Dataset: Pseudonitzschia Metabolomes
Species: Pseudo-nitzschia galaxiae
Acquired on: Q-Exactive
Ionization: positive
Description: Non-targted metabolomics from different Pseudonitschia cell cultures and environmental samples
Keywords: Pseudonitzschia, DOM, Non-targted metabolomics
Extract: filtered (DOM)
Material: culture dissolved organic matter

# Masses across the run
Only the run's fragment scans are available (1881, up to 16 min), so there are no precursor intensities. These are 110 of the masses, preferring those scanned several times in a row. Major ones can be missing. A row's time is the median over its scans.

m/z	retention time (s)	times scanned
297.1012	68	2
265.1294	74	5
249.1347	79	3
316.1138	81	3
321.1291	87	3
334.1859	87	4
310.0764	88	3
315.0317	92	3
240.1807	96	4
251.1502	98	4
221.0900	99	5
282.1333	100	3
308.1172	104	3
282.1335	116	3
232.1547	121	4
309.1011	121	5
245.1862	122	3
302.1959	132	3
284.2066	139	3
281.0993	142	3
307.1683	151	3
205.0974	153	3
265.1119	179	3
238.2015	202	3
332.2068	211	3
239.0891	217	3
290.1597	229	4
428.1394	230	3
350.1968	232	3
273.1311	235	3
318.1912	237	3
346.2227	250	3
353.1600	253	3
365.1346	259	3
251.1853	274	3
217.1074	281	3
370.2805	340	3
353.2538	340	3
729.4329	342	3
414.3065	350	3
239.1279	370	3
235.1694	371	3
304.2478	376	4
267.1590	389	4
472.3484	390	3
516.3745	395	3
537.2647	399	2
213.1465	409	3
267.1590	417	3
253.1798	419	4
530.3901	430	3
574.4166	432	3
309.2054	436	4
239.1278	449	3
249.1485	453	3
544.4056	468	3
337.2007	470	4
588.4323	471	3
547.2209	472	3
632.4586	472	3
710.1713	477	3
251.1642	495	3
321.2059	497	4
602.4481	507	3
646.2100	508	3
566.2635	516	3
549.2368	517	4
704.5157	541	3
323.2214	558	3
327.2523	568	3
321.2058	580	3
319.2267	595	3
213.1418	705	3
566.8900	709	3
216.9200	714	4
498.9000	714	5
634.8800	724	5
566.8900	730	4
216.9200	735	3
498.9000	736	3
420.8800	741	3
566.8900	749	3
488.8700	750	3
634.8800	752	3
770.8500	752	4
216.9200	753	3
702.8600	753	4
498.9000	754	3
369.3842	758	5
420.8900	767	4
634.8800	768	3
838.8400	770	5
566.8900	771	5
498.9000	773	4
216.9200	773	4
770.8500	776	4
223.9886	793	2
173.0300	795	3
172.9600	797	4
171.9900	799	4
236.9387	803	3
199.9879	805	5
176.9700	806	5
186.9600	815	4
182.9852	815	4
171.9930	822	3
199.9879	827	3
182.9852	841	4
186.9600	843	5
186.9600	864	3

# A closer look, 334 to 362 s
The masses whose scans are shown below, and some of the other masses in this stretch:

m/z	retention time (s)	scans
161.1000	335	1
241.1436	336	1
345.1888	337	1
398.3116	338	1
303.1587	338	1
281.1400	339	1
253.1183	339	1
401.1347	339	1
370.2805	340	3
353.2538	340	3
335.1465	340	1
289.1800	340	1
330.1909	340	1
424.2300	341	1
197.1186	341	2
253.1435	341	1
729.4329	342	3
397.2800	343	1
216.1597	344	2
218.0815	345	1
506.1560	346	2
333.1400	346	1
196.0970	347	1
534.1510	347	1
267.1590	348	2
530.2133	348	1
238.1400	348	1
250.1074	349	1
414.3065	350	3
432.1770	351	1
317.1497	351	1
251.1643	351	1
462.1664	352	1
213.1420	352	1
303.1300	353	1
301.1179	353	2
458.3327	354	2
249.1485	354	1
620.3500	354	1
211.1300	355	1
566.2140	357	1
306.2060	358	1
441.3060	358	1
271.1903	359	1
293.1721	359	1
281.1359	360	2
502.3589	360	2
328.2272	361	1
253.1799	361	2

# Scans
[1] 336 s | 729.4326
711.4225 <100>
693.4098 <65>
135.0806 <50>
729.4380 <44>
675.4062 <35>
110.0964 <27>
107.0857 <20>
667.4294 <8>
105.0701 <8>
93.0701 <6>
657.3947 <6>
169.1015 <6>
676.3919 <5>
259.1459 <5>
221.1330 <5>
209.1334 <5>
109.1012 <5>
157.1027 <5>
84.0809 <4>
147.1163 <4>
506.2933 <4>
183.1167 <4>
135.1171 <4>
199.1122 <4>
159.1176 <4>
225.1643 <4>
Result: C40H61N2O10+; most likely C40H60N2O10 as [M+H]+. No structure assigned. (p = 0.74).
Peak assignments: 729.4380 = C40H61N2O10+ (precursor); 711.4225 = C40H59N2O9+; 693.4098 = C40H57N2O8+; 225.1643 = C17H21+; 221.1330 = C17H17+; 209.1334 = C16H17+; 199.1122 = C14H15O+; 183.1167 = C14H15+; 169.1015 = C13H13+; 159.1176 = C12H15+; 147.1163 = C11H15+; 135.1171 = C10H15+; 135.0806 = C9H11O+; 110.0964 = C7H12N+; 109.1012 = C8H13+; 107.0857 = C8H11+; 105.0701 = C8H9+; 93.0701 = C7H9+; 84.0809 = C5H10N+

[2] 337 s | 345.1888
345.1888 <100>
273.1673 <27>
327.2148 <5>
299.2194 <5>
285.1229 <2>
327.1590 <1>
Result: C15H30NaO7+; most likely C15H30O7 as [M+Na]+. No structure assigned. (p = 0.96).
Possible structures for C15H30O7 [M+Na]+ (probability): 46% CCCCOCCOCCOCCOCCOCCC(=O)O; 4% CC(O)COC(C)COC(C)COC(C)COCCC(=O)O; 50% other
Peak assignments: 345.1888 = C15H30NaO7+ (precursor); 273.1673 = C12H26NaO5+

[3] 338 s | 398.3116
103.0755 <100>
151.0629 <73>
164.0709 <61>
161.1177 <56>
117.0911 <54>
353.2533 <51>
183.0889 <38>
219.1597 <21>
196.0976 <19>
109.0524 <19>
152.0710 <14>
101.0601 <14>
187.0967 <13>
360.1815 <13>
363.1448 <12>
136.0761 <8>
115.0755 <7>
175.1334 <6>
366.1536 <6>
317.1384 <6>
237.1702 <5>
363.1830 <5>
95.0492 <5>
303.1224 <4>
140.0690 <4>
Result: C19H44NO7+; most likely C19H40O7 as [M+NH4]+. No structure assigned. This scan alone may not settle the call. (p = 0.70).
Peak assignments: 353.2533 = C17H37O7+; 237.1702 = C11H25O5+; 187.0967 = C9H15O4+; 175.1334 = C9H19O3+; 161.1177 = C8H17O3+; 152.0710 = C8H10NO2+; 117.0911 = C6H13O2+; 115.0755 = C6H11O2+; 103.0755 = C5H11O2+; 101.0601 = C5H9O2+; 95.0492 = C6H7O+

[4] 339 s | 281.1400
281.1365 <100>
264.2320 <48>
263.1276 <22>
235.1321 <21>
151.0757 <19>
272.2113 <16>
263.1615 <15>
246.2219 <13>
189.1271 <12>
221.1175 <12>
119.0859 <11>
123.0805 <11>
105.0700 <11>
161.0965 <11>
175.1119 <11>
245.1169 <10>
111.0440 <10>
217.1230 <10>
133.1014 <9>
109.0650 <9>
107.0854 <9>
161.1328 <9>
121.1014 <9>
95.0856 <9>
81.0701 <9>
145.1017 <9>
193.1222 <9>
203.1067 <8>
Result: Neutral losses: CH2O2 + H2O to 217.1230. Fragments with one fitting formula: 161.1328 C12H17+, 151.0757 C9H11O2+, 145.1017 C11H13+, 133.1014 C10H13+, 123.0805 C8H11O+, 121.1014 C9H13+, 119.0859 C9H11+, 111.0440 C6H7O2+, 109.0650 C7H9O+, 107.0854 C8H11+, 105.0700 C8H9+, 95.0856 C7H11+, 81.0701 C6H9+. No confident formula. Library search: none.

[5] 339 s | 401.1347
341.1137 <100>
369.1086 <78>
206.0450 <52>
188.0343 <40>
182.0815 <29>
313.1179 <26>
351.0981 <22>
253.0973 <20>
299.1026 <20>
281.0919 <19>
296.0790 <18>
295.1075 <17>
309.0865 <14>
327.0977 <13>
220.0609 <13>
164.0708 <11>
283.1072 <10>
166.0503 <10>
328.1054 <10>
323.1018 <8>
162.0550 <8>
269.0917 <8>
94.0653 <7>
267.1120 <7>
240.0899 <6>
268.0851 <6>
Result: C20H21N2O7+; most likely C20H20N2O7 as [M+H]+. No structure assigned. (p = 0.93).
Peak assignments: 369.1086 = C19H17N2O6+; 351.0981 = C19H15N2O5+; 341.1137 = C18H17N2O5+; 327.0977 = C17H15N2O5+; 323.1018 = C18H15N2O4+; 313.1179 = C17H17N2O4+; 309.0865 = C17H13N2O4+; 299.1026 = C16H15N2O4+; 296.0790 = C16H12N2O4+•; 295.1075 = C17H15N2O3+; 283.1072 = C16H15N2O3+; 281.0919 = C16H13N2O3+; 269.0917 = C15H13N2O3+; 253.0973 = C15H13N2O2+; 220.0609 = C11H10NO4+; 206.0450 = C10H8NO4+; 188.0343 = C10H6NO3+; 182.0815 = C9H12NO3+; 166.0503 = C8H8NO3+; 164.0708 = C9H10NO2+; 162.0550 = C9H8NO2+; 94.0653 = C6H8N+

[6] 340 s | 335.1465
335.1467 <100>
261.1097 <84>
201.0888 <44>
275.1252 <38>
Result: C16H24NaO6+; most likely C16H24O6 as [M+Na]+. No structure assigned. (p = 0.89).
Peak assignments: 335.1467 = C16H24NaO6+ (precursor); 275.1252 = C14H20NaO4+; 261.1097 = C13H18NaO4+; 201.0888 = C11H14NaO2+

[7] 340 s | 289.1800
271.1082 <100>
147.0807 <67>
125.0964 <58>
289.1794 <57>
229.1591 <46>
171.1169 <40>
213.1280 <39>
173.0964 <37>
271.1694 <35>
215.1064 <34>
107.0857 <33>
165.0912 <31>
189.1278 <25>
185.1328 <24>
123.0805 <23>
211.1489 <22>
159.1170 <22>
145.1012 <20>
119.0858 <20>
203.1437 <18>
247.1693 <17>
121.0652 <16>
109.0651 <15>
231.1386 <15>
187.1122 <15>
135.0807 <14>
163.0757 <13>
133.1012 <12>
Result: The ion is C18H25O3+. (p = 1.00).
Peak assignments: 289.1794 = C18H25O3+ (precursor); 271.1694 = C18H23O2+; 247.1693 = C16H23O2+; 231.1386 = C15H19O2+; 229.1591 = C16H21O+; 215.1064 = C14H15O2+; 213.1280 = C15H17O+; 211.1489 = C16H19+; 203.1437 = C14H19O+; 189.1278 = C13H17O+; 187.1122 = C13H15O+; 185.1328 = C14H17+; 173.0964 = C12H13O+; 171.1169 = C13H15+; 165.0912 = C10H13O2+; 163.0757 = C10H11O2+; 159.1170 = C12H15+; 147.0807 = C10H11O+; 145.1012 = C11H13+; 135.0807 = C9H11O+; 133.1012 = C10H13+; 125.0964 = C8H13O+; 123.0805 = C8H11O+; 121.0652 = C8H9O+; 119.0858 = C9H11+; 109.0651 = C7H9O+; 107.0857 = C8H11+

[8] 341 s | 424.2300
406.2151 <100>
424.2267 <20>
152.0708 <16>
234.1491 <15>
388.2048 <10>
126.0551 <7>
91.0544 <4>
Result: Fragments with one fitting formula: 152.0708 C8H10NO2+, 126.0551 C6H8NO2+. No confident formula. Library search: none.

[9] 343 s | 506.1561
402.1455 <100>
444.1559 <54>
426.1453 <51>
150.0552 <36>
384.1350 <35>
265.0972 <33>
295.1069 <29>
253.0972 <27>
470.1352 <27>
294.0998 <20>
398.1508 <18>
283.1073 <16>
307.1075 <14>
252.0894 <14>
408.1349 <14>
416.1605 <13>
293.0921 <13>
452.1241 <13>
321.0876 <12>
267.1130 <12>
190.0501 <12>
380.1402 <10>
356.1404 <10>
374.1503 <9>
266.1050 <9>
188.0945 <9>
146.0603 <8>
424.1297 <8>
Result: Likely metal adduct ion. (p = 0.66)

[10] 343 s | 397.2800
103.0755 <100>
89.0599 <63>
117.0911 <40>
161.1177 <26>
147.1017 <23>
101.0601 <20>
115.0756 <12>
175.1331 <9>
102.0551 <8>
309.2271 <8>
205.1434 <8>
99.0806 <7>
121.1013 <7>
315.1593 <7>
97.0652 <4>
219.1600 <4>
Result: C19H41O8+; most likely C19H40O8 as [M+H]+. No structure assigned. (p = 0.89).
Peak assignments: 309.2271 = C15H33O6+; 219.1600 = C11H23O4+; 205.1434 = C10H21O4+; 175.1331 = C9H19O3+; 161.1177 = C8H17O3+; 147.1017 = C7H15O3+; 121.1013 = C9H13+; 117.0911 = C6H13O2+; 115.0756 = C6H11O2+; 103.0755 = C5H11O2+; 101.0601 = C5H9O2+; 99.0806 = C6H11O+; 97.0652 = C6H9O+; 89.0599 = C4H9O2+

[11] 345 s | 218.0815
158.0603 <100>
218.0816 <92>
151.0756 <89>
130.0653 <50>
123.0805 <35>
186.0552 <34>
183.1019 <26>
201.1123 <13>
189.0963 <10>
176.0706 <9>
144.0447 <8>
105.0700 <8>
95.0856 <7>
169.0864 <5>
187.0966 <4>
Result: The ion is C12H12NO3+. (p = 0.99).
Possible structures for C12H13NO4 [M+H-H2O]+ (probability): 7% methyl 2-(3-hydroxy-1-methyl-2-oxoindol-3-yl)acetate, COC(=O)CC1(O)C(=O)N(C)c2ccccc21; 4% ISO-1, COC(=O)CC1CC(c2ccc(O)cc2)=NO1; 89% other
Peak assignments: 218.0816 = C12H12NO3+ (precursor); 186.0552 = C11H8NO2+; 176.0706 = C10H10NO2+; 158.0603 = C10H8NO+; 151.0756 = C9H11O2+; 144.0447 = C9H6NO+; 130.0653 = C9H8N+; 105.0700 = C8H9+

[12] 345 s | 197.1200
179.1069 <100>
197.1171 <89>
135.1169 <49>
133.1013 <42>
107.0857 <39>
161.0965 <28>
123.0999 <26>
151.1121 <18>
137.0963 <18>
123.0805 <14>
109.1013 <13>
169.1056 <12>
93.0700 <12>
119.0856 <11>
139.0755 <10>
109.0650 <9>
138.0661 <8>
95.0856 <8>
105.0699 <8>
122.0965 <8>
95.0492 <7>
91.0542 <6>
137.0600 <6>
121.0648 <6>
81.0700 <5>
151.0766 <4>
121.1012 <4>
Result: C11H17O3+; most likely C11H16O3 as [M+H]+. No structure assigned. (p = 0.84).
Possible structures for C11H16O3 [M+H]+ (probability): 29% Loliolide, CC1(C)CC(O)CC2(C)OC(=O)C=C12; 71% other
Peak assignments: 197.1171 = C11H17O3+ (precursor); 179.1069 = C11H15O2+; 161.0965 = C11H13O+; 151.1121 = C10H15O+; 139.0755 = C8H11O2+; 137.0963 = C9H13O+; 137.0600 = C8H9O2+; 135.1169 = C10H15+; 133.1013 = C10H13+; 123.0805 = C8H11O+; 121.1012 = C9H13+; 121.0648 = C8H9O+; 119.0856 = C9H11+; 109.1013 = C8H13+; 109.0650 = C7H9O+; 107.0857 = C8H11+; 105.0699 = C8H9+; 95.0856 = C7H11+; 95.0492 = C6H7O+; 93.0700 = C7H9+; 91.0542 = C7H7+; 81.0700 = C6H9+

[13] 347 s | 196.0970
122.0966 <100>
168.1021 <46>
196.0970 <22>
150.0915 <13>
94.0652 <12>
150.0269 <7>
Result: C10H14NO3+; most likely C10H13NO3 as [M+H]+. No structure assigned. (p = 0.87).
Peak assignments: 196.0970 = C10H14NO3+ (precursor); 168.1021 = C9H14NO2+; 150.0915 = C9H12NO+; 122.0966 = C8H12N+; 94.0652 = C6H8N+

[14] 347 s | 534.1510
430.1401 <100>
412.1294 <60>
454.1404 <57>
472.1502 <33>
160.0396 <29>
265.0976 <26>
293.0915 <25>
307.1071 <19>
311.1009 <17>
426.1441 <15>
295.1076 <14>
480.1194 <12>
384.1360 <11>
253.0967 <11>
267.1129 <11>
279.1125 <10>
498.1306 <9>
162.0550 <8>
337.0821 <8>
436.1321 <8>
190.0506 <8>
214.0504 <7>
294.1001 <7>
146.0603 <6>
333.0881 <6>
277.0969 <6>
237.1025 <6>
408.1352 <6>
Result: C27H24N3O9+; most likely C27H23N3O9 as [M+H]+. No structure assigned. (p = 0.79).
Peak assignments: 498.1306 = C27H20N3O7+; 480.1194 = C27H18N3O6+; 472.1502 = C26H22N3O6+; 454.1404 = C26H20N3O5+; 430.1401 = C24H20N3O5+; 426.1441 = C25H20N3O4+; 412.1294 = C24H18N3O4+; 408.1352 = C25H18N3O3+; 337.0821 = C18H13N2O5+; 333.0881 = C19H13N2O4+; 311.1009 = C14H17NO7+•; 307.1071 = C18H15N2O3+; 295.1076 = C17H15N2O3+; 293.0915 = C17H13N2O3+; 279.1125 = C17H15N2O2+; 277.0969 = C17H13N2O2+; 267.1129 = C16H15N2O2+; 265.0976 = C16H13N2O2+; 253.0967 = C15H13N2O2+; 237.1025 = C15H13N2O+; 214.0504 = C12H8NO3+; 190.0506 = C10H8NO3+; 162.0550 = C9H8NO2+; 160.0396 = C9H6NO2+; 146.0603 = C9H8NO+

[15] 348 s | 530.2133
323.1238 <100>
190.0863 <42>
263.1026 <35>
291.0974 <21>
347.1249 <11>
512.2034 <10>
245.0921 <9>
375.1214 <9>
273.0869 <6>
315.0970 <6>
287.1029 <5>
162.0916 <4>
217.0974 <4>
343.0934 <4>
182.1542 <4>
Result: Tentative composition C26H32N3O9+. (p = 0.51).
Peak assignments: 512.2034 = C26H30N3O8+; 347.1249 = C17H19N2O6+; 343.0934 = C17H15N2O6+; 323.1238 = C15H19N2O6+; 315.0970 = C16H15N2O5+; 291.0974 = C14H15N2O5+; 287.1029 = C15H15N2O4+; 273.0869 = C14H13N2O4+; 263.1026 = C13H15N2O4+; 245.0921 = C13H13N2O3+; 217.0974 = C12H13N2O2+; 190.0863 = C11H12NO2+; 182.1542 = C11H20NO+; 162.0916 = C10H12NO+

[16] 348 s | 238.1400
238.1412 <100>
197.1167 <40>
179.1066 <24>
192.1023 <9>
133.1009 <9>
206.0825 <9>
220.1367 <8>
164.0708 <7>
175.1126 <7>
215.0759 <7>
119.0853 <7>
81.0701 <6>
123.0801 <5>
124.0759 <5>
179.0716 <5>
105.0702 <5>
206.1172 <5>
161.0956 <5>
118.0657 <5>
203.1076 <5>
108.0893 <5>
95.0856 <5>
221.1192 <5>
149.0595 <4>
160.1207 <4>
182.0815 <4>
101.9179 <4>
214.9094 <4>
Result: Fragments with one fitting formula: 95.0856 C7H11+, 81.0701 C6H9+. No confident formula. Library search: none.

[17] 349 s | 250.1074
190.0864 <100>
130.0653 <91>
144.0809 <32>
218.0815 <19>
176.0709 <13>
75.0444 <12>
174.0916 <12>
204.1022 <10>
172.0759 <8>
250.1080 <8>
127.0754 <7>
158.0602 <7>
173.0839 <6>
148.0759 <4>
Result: C13H16NO4+; most likely C13H15NO4 as [M+H]+. No structure assigned. (p = 0.87).
Peak assignments: 250.1080 = C13H16NO4+ (precursor); 218.0815 = C12H12NO3+; 204.1022 = C12H14NO2+; 190.0864 = C11H12NO2+; 176.0709 = C10H10NO2+; 174.0916 = C11H12NO+; 172.0759 = C11H10NO+; 158.0602 = C10H8NO+; 148.0759 = C9H10NO+; 144.0809 = C10H10N+; 130.0653 = C9H8N+; 127.0754 = C7H11O2+; 75.0444 = C3H7O2+

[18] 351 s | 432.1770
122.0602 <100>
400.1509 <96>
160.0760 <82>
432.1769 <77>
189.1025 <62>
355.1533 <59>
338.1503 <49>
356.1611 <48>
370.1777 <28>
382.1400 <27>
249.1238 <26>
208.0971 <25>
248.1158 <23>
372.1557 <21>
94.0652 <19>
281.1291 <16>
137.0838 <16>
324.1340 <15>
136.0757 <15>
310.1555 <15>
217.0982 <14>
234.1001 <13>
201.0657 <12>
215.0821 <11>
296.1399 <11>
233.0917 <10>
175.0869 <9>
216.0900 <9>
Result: The ion is C21H26N3O7+. (p = 0.95).
Peak assignments: 432.1769 = C21H26N3O7+ (precursor); 400.1509 = C20H22N3O6+; 382.1400 = C20H20N3O5+; 372.1557 = C19H22N3O5+; 370.1777 = C20H24N3O4+; 356.1611 = C19H22N3O4+; 338.1503 = C19H20N3O3+; 324.1340 = C18H18N3O3+; 310.1555 = C18H20N3O2+; 296.1399 = C17H18N3O2+; 281.1291 = C17H17N2O2+; 249.1238 = C13H17N2O3+; 248.1158 = C13H16N2O3+•; 234.1001 = C12H14N2O3+•; 233.0917 = C12H13N2O3+; 217.0982 = C12H13N2O2+; 215.0821 = C12H11N2O2+; 208.0971 = C11H14NO3+; 201.0657 = C11H9N2O2+; 189.1025 = C11H13N2O+; 175.0869 = C10H11N2O+; 160.0760 = C10H10NO+; 137.0838 = C8H11NO+•; 136.0757 = C8H10NO+; 122.0602 = C7H8NO+; 94.0652 = C6H8N+

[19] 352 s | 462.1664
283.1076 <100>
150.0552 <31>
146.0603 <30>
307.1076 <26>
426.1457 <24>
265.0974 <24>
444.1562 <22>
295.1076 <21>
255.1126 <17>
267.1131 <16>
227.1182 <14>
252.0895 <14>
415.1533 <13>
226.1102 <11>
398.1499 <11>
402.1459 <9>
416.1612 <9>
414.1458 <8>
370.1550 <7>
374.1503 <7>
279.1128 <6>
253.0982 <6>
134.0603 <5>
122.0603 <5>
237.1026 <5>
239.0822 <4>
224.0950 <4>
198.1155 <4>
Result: C25H24N3O6+; most likely C25H23N3O6 as [M+H]+. No structure assigned. (p = 0.85).
Peak assignments: 444.1562 = C25H22N3O5+; 426.1457 = C25H20N3O4+; 416.1612 = C24H22N3O4+; 415.1533 = C24H21N3O4+•; 414.1458 = C24H20N3O4+; 402.1459 = C23H20N3O4+; 398.1499 = C24H20N3O3+; 374.1503 = C22H20N3O3+; 370.1550 = C23H20N3O2+; 307.1076 = C18H15N2O3+; 295.1076 = C17H15N2O3+; 283.1076 = C16H15N2O3+; 279.1128 = C17H15N2O2+; 267.1131 = C16H15N2O2+; 265.0974 = C16H13N2O2+; 255.1126 = C15H15N2O2+; 253.0982 = C15H13N2O2+; 252.0895 = C15H12N2O2+•; 239.0822 = C14H11N2O2+; 237.1026 = C15H13N2O+; 227.1182 = C14H15N2O+; 226.1102 = C14H14N2O+•; 150.0552 = C8H8NO2+; 146.0603 = C9H8NO+; 134.0603 = C8H8NO+; 122.0603 = C7H8NO+

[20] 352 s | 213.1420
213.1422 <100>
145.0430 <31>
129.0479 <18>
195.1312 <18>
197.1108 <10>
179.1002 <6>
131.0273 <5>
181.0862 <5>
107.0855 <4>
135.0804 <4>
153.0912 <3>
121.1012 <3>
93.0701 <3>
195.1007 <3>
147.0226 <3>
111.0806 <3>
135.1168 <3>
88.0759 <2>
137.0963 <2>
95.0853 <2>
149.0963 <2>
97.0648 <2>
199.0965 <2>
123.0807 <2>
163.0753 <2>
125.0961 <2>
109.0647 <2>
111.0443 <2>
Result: Neutral losses: H2O to 195.1312. Fragments with one fitting formula: 135.1168 C10H15+, 121.1012 C9H13+, 107.0855 C8H11+, 95.0853 C7H11+, 93.0701 C7H9+. No confident formula. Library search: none.

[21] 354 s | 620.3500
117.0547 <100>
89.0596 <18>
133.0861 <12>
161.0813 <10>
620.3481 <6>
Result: Tentatively COC(=O)COCCOCCOCCOCCOCCOCCOCCOCCOCCOCCOCC(=O)OC (C26H50O15, [M+NH4]+). (p = 0.60). Likely class: Carboxylic acids and derivatives.
Possible structures for C26H50O15 [M+NH4]+ (probability): 60% COC(=O)COCCOCCOCCOCCOCCOCCOCCOCCOCCOCCOCC(=O)OC; 4% O=C(O)CCOCCOCCOCCOCCOCCOCCOCCOCCOCCOCCOCCC(=O)O; 36% other
Peak assignments: 620.3481 = C26H54NO15+ (precursor); 161.0813 = C7H13O4+; 133.0861 = C6H13O3+; 117.0547 = C5H9O3+; 89.0596 = C4H9O2+

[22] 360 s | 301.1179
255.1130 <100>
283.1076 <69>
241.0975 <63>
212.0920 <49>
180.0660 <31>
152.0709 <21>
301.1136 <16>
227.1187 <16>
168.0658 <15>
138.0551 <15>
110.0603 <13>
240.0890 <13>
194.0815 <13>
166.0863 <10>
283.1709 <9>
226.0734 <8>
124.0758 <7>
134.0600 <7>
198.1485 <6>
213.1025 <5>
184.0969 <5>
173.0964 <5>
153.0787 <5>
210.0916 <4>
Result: Tentative composition C16H17N2O4+. May be an in-source fragment. (p = 0.84).
Peak assignments: 283.1076 = C16H15N2O3+; 255.1130 = C15H15N2O2+; 241.0975 = C14H13N2O2+; 240.0890 = C14H12N2O2+•; 227.1187 = C14H15N2O+; 213.1025 = C13H13N2O+; 212.0920 = C10H14NO4+; 210.0916 = C14H12NO+; 194.0815 = C10H12NO3+; 180.0660 = C9H10NO3+; 173.0964 = C12H13O+; 168.0658 = C8H10NO3+; 166.0863 = C9H12NO2+; 152.0709 = C8H10NO2+; 138.0551 = C7H8NO2+; 134.0600 = C8H8NO+; 124.0758 = C7H10NO+; 110.0603 = C6H8NO+

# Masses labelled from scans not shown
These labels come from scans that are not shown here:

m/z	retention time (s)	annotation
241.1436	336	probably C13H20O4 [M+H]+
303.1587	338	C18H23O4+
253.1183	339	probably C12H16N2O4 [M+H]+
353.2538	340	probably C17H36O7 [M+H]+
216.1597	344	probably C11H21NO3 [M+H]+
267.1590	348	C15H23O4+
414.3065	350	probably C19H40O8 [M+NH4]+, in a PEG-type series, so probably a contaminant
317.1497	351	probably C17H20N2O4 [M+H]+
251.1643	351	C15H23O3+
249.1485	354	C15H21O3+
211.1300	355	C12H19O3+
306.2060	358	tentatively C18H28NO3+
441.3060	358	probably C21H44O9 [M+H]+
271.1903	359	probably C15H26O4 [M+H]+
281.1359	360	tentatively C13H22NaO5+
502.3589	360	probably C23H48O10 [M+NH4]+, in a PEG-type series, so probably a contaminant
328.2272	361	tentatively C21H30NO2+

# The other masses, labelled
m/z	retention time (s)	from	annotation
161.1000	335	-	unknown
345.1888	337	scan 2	probably C15H30O7 [M+Na]+
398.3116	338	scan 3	probably C19H40O7 [M+NH4]+
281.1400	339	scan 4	unknown
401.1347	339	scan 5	probably C20H20N2O7 [M+H]+
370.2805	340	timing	probably [M+NH4]+ of the molecule that gives 353.2538 (C17H36O7)
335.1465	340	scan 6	probably C16H24O6 [M+Na]+
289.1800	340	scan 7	C18H25O3+
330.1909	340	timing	probably [M+NH4]+ of the molecule that gives 335.1465 (C16H24O6)
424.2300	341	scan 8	unknown
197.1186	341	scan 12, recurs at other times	probably C11H16O3 [M+H]+ (perhaps background, or a peak's tail)
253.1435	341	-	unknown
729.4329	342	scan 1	probably C40H60N2O10 [M+H]+
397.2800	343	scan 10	probably C19H40O8 [M+H]+
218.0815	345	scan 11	C12H12NO3+
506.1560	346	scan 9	probably a metal adduct ion
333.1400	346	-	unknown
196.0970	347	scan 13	probably C10H13NO3 [M+H]+
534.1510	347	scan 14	probably C27H23N3O9 [M+H]+
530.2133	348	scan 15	tentatively C26H32N3O9+
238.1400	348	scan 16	unknown
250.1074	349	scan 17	probably C13H15NO4 [M+H]+
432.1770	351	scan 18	C21H26N3O7+
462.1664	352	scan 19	probably C25H23N3O6 [M+H]+
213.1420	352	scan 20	unknown
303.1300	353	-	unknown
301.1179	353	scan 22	tentatively C16H17N2O4+
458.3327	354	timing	probably [M+NH4]+ of the molecule that gives 441.3060 (C21H44O9)
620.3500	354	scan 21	tentatively COC(=O)COCCOCCOCCOCCOCCOCCOCCOCCOCCOCCOCC(=O)OC, C26H50O15 [M+NH4]+, usually a lab contaminant
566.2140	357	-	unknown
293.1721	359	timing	probably [M+Na]+ of the molecule that gives 271.1903 (C15H26O4)
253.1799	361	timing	probably [M+H-H2O]+ of the molecule that gives 271.1903 (C15H26O4)

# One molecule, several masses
- At 340 s, 2 masses probably come from one molecule, C17H36O7: 353.2538 [M+H]+ and 370.2805 [M+NH4]+.
- At 340 s, 2 masses probably come from one molecule, C16H24O6: 335.1465 [M+Na]+ and 330.1909 [M+NH4]+.
- At 358 s, 2 masses probably come from one molecule, C21H44O9: 441.3060 [M+H]+ and 458.3327 [M+NH4]+.
- At 359 s, 3 masses probably come from one molecule, C15H26O4: 271.1903 [M+H]+, 293.1721 [M+Na]+ and 253.1799 [M+H-H2O]+.